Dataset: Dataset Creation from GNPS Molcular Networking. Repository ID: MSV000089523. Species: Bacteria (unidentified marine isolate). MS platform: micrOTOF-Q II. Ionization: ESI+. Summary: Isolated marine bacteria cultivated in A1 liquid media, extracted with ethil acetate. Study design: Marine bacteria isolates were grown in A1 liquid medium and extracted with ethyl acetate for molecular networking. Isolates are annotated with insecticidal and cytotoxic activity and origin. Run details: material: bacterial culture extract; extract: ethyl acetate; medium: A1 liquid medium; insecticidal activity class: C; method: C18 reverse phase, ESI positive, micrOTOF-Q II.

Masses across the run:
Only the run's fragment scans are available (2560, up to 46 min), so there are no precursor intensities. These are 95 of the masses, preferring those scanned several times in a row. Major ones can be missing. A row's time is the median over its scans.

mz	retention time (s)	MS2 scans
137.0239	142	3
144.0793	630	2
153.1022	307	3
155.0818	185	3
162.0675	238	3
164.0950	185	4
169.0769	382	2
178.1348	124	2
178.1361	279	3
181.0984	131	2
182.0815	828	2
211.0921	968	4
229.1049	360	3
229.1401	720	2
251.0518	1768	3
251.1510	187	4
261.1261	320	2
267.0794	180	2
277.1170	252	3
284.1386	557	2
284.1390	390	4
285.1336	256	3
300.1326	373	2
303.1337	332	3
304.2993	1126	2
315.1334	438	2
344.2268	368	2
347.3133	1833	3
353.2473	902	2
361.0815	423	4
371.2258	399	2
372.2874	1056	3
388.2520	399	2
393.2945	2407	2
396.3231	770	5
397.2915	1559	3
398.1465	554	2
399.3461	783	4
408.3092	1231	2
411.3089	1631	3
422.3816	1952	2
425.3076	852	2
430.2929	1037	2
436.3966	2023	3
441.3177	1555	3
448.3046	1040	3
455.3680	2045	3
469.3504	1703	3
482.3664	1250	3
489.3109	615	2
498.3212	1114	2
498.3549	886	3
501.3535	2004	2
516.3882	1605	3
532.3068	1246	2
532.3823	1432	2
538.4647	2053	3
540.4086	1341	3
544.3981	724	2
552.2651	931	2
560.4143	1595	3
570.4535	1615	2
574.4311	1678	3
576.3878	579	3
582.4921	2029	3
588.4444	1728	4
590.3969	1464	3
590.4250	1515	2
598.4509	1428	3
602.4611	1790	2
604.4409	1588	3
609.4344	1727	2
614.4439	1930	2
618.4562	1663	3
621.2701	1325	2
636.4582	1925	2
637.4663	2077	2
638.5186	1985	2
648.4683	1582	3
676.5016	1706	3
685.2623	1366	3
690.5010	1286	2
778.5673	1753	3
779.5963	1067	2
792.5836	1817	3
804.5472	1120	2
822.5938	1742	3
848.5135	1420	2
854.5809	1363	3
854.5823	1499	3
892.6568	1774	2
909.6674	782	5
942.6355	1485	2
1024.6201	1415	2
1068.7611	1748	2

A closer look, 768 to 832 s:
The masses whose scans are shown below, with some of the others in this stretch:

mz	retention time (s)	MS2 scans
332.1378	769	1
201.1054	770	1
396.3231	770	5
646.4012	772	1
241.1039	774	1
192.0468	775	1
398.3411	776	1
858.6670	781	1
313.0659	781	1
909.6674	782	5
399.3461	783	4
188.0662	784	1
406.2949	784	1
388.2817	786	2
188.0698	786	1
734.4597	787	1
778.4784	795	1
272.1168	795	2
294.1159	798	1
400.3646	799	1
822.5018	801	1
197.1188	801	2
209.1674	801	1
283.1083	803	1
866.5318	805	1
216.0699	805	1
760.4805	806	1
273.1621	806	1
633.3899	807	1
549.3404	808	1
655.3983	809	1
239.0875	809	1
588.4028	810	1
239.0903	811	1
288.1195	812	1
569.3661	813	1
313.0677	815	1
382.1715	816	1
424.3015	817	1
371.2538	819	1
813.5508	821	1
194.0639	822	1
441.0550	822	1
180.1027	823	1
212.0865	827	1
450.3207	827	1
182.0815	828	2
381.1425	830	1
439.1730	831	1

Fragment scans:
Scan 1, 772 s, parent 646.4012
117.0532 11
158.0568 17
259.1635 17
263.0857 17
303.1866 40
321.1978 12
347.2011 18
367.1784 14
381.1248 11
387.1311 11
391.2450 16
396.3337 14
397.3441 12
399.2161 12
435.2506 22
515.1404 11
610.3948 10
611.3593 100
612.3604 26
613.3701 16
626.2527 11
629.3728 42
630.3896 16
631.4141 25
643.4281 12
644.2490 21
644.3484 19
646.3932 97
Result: Losses from the precursor: NH3 to 629.3728, H2O + NH3 to 611.3593. Small ions: 117.0532 C5H9O3+.

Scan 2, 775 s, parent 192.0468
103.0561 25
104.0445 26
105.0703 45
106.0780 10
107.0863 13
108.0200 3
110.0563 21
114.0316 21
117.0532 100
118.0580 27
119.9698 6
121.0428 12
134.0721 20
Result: Small ions: 117.0532 C5H9O3+.

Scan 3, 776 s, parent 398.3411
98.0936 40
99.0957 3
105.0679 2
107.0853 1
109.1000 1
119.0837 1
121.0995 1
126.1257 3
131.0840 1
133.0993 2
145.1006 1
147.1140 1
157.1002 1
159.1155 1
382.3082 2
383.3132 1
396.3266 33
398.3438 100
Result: Composition C27H44NO+; not identified further.

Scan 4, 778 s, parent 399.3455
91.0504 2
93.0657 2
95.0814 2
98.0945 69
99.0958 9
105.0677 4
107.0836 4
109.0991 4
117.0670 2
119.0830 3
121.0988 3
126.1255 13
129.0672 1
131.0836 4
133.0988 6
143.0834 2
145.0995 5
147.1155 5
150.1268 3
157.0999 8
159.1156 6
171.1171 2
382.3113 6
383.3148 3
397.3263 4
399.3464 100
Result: Small ions: 126.1255 C8H16N+, 98.0945 C6H12N+.

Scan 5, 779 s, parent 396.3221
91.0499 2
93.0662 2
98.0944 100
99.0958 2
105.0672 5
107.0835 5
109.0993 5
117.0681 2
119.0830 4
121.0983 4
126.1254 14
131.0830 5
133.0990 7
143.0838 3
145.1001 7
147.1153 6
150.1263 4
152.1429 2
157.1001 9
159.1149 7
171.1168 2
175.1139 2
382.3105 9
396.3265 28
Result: Ion C27H42NO+, likely [M+H]+ of C27H41NO; structure open. (p = 0.77). Class: Steroids and steroid derivatives.
Peak assignments: 396.3265: C27H42NO+ (precursor) | 382.3105: C26H40NO+ | 159.1149: C12H15+ | 157.1001: C12H13+ | 147.1153: C11H15+ | 145.1001: C11H13+ | 133.0990: C10H13+ | 131.0830: C10H11+ | 126.1254: C8H16N+ | 109.0993: C8H13+ | 107.0835: C8H11+ | 98.0944: C6H12N+

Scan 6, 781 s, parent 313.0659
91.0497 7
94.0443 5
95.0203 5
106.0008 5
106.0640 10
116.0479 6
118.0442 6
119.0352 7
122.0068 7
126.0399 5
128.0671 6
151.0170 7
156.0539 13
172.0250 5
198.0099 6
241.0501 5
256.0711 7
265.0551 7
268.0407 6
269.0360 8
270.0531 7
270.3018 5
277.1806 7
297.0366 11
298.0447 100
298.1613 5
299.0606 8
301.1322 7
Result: Tentative formulas, best first: C12H13N2O8+, score 0.42.

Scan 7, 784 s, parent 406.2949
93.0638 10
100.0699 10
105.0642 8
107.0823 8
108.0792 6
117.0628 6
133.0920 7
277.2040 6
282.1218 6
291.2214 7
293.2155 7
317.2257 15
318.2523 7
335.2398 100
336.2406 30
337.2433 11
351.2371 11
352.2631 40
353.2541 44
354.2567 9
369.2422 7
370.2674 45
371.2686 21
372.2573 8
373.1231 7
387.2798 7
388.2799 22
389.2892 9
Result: Tentative composition C24H40NO4+.

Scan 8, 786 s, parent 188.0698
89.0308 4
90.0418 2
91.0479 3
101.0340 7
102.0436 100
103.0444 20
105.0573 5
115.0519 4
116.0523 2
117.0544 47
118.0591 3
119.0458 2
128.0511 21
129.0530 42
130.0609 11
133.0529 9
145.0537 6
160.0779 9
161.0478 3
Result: Tentative composition C11H10NO2+. A better scan would help confirm this. Much of the strong signal is not assigned to this ion.

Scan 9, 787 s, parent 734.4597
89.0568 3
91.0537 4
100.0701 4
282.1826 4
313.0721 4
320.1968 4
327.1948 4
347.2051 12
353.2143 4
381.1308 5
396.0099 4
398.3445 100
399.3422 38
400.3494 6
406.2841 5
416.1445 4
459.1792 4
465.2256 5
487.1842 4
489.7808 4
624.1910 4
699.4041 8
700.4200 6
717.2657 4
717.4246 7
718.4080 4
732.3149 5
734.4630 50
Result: Tentative formulas, best first: C44H64NO8+, score 0.09.

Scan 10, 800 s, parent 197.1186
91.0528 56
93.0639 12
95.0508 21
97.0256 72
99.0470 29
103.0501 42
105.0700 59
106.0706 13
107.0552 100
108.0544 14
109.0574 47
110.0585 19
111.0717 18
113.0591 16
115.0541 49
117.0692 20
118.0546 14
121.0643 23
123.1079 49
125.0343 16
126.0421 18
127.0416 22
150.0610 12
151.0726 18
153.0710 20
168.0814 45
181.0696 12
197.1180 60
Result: Tentative composition C11H17O3+. A better scan would help confirm this. Much of the strong signal is not assigned to this ion.

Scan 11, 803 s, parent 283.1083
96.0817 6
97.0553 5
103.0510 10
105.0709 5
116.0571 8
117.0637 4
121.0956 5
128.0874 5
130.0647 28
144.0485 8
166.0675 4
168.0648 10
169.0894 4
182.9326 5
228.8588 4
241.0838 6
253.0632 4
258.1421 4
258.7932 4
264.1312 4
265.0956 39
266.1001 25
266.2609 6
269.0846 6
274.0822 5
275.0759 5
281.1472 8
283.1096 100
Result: Tentative composition C16H15N2O3+. (p = 0.60).
Peak assignments: 283.1096: C16H15N2O3+ (precursor) | 265.0956: C16H13N2O2+ | 241.0838: C15H13O3+ | 168.0648: C8H10NO3+ | 130.0647: C9H8N+ | 117.0637: C4H9N2O2+ | 105.0709: C8H9+ | 103.0510: C3H7N2O2+ | 96.0817: C6H10N+

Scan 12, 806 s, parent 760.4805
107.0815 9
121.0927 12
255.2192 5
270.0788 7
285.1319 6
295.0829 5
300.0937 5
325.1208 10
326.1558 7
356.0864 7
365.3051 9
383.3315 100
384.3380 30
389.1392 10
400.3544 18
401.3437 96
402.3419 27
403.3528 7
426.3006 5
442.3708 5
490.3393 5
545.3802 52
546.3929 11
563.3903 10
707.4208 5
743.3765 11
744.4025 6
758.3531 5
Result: Tentative composition C39H70NO13+. (p = 0.58).
Peak assignments: 563.3903: C33H55O7+ | 546.3929: C29H56NO8+ | 490.3393: C25H48NO8+ | 442.3708: C29H48NO2+ | 426.3006: C20H44NO8+ | 403.3528: C27H47O2+ | 401.3437: C27H45O2+ | 400.3544: C27H46NO+ | 383.3315: C27H43O+ | 365.3051: C23H41O3+ | 325.1208: C23H17O2+ | 300.0937: C9H18NO10+ | 285.1319: C14H21O6+ | 270.0788: C8H16NO9+
Ranked candidates for C39H66O13 [M+NH4]+: CC(C)=CCCC(O)C1CCC2(C)C1CCC1C3(CO)CCC(OC4OC(CO)C(O)C(O)C4OC4OC(CO)C(O)C(O)C4O)CC3CCC12C 0.04 | CC(C)CCCC(C)C1C(OC2OC(CO)C(O)C(O)C2O)CC2C3CC=C4CC(OC5OC(CO)C(O)C(O)C5O)CCC4(C)C3CC(O)C21C 0.04 | CC(C)CCC(O)C(C)C1C(OC2OC(CO)C(O)C(O)C2O)CC2C3CC=C4CC(OC5OC(CO)C(O)C(O)C5O)CCC4(C)C3CCC21C 0.03 | none of these 0.89

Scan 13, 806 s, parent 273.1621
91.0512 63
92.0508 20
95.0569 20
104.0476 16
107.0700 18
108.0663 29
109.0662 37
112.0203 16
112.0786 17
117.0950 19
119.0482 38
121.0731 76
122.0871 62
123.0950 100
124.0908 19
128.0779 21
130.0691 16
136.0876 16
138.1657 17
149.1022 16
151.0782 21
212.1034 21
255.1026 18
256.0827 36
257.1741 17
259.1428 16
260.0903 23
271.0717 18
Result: Tentative composition C16H21N2O2+. A better scan would help confirm this.

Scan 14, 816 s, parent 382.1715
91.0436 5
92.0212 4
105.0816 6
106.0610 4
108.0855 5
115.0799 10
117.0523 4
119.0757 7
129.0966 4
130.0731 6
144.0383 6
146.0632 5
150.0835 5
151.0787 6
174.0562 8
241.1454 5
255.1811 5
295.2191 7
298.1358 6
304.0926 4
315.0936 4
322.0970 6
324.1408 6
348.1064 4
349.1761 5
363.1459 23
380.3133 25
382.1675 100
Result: Small ions: 117.0523 C5H9O3+.

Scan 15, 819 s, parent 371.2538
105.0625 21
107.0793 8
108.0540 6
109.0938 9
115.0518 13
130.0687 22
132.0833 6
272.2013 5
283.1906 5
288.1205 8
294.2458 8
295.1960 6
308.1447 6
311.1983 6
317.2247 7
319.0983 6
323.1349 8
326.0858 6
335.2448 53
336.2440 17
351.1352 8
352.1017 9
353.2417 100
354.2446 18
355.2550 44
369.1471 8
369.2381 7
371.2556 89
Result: Composition C24H35O3+; not identified further. A better scan would help confirm this.

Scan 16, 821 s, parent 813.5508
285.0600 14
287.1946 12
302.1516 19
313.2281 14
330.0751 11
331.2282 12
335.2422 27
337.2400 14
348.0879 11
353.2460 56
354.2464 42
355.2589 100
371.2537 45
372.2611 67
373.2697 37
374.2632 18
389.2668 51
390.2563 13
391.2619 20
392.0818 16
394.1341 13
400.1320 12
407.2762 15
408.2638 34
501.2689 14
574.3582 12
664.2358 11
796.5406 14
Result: Tentative composition C48H77O10+. Another ion of the same compound would help confirm this. (p = 0.59).
Peak assignments: 501.2689: C25H41O10+ | 391.2619: C27H35O2+ | 389.2668: C24H37O4+ | 373.2697: C24H37O3+ | 371.2537: C24H35O3+ | 355.2589: C24H35O2+ | 353.2460: C24H33O2+ | 335.2422: C17H35O6+ | 331.2282: C21H31O3+ | 285.0600: C12H13O8+

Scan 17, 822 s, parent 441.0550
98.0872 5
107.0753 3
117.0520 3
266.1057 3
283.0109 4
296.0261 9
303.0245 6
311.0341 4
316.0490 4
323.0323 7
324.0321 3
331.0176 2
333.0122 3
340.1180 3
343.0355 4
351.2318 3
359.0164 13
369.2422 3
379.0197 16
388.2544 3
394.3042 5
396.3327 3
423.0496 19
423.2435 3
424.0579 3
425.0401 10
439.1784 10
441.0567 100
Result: [M+H]+ of C18H12ClF3N4O4: Delafloxacin, Nc1nc(-n2cc(C(=O)O)c(=O)c3cc(F)c(N4CC(O)C4)c(Cl)c32)c(F)cc1F. (p = 1.00). Class: Quinolines and derivatives.
Peak assignments: 441.0567: C18H13ClF3N4O4+ (precursor) | 423.0496: C18H11ClF3N4O3+ | 379.0197: C16H7ClF3N4O2+ | 266.1057: C16H13FN3+ | 117.0520: C6H7F2+
Ranked candidates for C18H12ClF3N4O4 [M+H]+: Delafloxacin, Nc1nc(-n2cc(C(=O)O)c(=O)c3cc(F)c(N4CC(O)C4)c(Cl)c32)c(F)cc1F 1.00 | none of these 0.00

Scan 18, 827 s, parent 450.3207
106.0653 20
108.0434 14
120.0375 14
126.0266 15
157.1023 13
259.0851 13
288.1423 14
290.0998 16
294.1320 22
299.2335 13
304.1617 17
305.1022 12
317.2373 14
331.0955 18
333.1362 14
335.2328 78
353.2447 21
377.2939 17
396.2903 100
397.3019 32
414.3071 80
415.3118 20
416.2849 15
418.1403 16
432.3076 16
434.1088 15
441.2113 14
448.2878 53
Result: Composition C26H44NO5+; not identified further.

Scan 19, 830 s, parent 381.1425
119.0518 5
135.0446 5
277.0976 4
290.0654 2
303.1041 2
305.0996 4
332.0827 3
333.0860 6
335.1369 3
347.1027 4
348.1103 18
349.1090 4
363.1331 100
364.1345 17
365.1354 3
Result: Losses from the precursor: H2O to 363.1331. Tentative formulas, best first: C19H20F3N2O3+, score 0.46; C19H22N2NaO5+, score 0.22.

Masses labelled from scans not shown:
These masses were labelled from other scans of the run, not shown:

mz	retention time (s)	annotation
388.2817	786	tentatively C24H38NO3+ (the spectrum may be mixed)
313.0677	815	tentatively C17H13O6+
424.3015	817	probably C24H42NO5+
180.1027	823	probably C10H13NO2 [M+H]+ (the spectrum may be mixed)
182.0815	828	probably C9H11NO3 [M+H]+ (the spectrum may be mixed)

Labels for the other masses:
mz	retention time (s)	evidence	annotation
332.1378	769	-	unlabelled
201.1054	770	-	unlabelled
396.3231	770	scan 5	probably C27H41NO [M+H]+
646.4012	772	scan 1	unlabelled
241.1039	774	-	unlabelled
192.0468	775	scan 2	unlabelled
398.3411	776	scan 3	probably C27H44NO+
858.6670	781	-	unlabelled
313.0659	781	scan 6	unlabelled
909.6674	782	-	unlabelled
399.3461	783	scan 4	unlabelled
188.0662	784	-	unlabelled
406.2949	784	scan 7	tentatively C24H40NO4+
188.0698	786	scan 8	tentatively C11H10NO2+ (the spectrum may be mixed)
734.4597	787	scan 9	unlabelled
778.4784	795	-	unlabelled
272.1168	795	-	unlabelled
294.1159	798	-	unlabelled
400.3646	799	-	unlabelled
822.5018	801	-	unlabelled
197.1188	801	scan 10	tentatively C11H17O3+ (the spectrum may be mixed)
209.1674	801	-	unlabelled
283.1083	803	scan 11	tentatively C16H15N2O3+
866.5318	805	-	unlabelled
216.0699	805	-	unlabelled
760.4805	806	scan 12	tentatively C39H70NO13+
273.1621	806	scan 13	tentatively C16H21N2O2+
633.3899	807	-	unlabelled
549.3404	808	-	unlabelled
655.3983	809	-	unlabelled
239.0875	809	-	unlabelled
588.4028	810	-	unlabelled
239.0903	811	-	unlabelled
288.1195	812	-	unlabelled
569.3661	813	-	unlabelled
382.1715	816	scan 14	unlabelled
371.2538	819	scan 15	probably C24H35O3+
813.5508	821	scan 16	tentatively C48H77O10+
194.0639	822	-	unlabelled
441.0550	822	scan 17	Delafloxacin, C18H12ClF3N4O4 [M+H]+
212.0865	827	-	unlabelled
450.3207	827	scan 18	probably C26H44NO5+
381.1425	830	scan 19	unlabelled
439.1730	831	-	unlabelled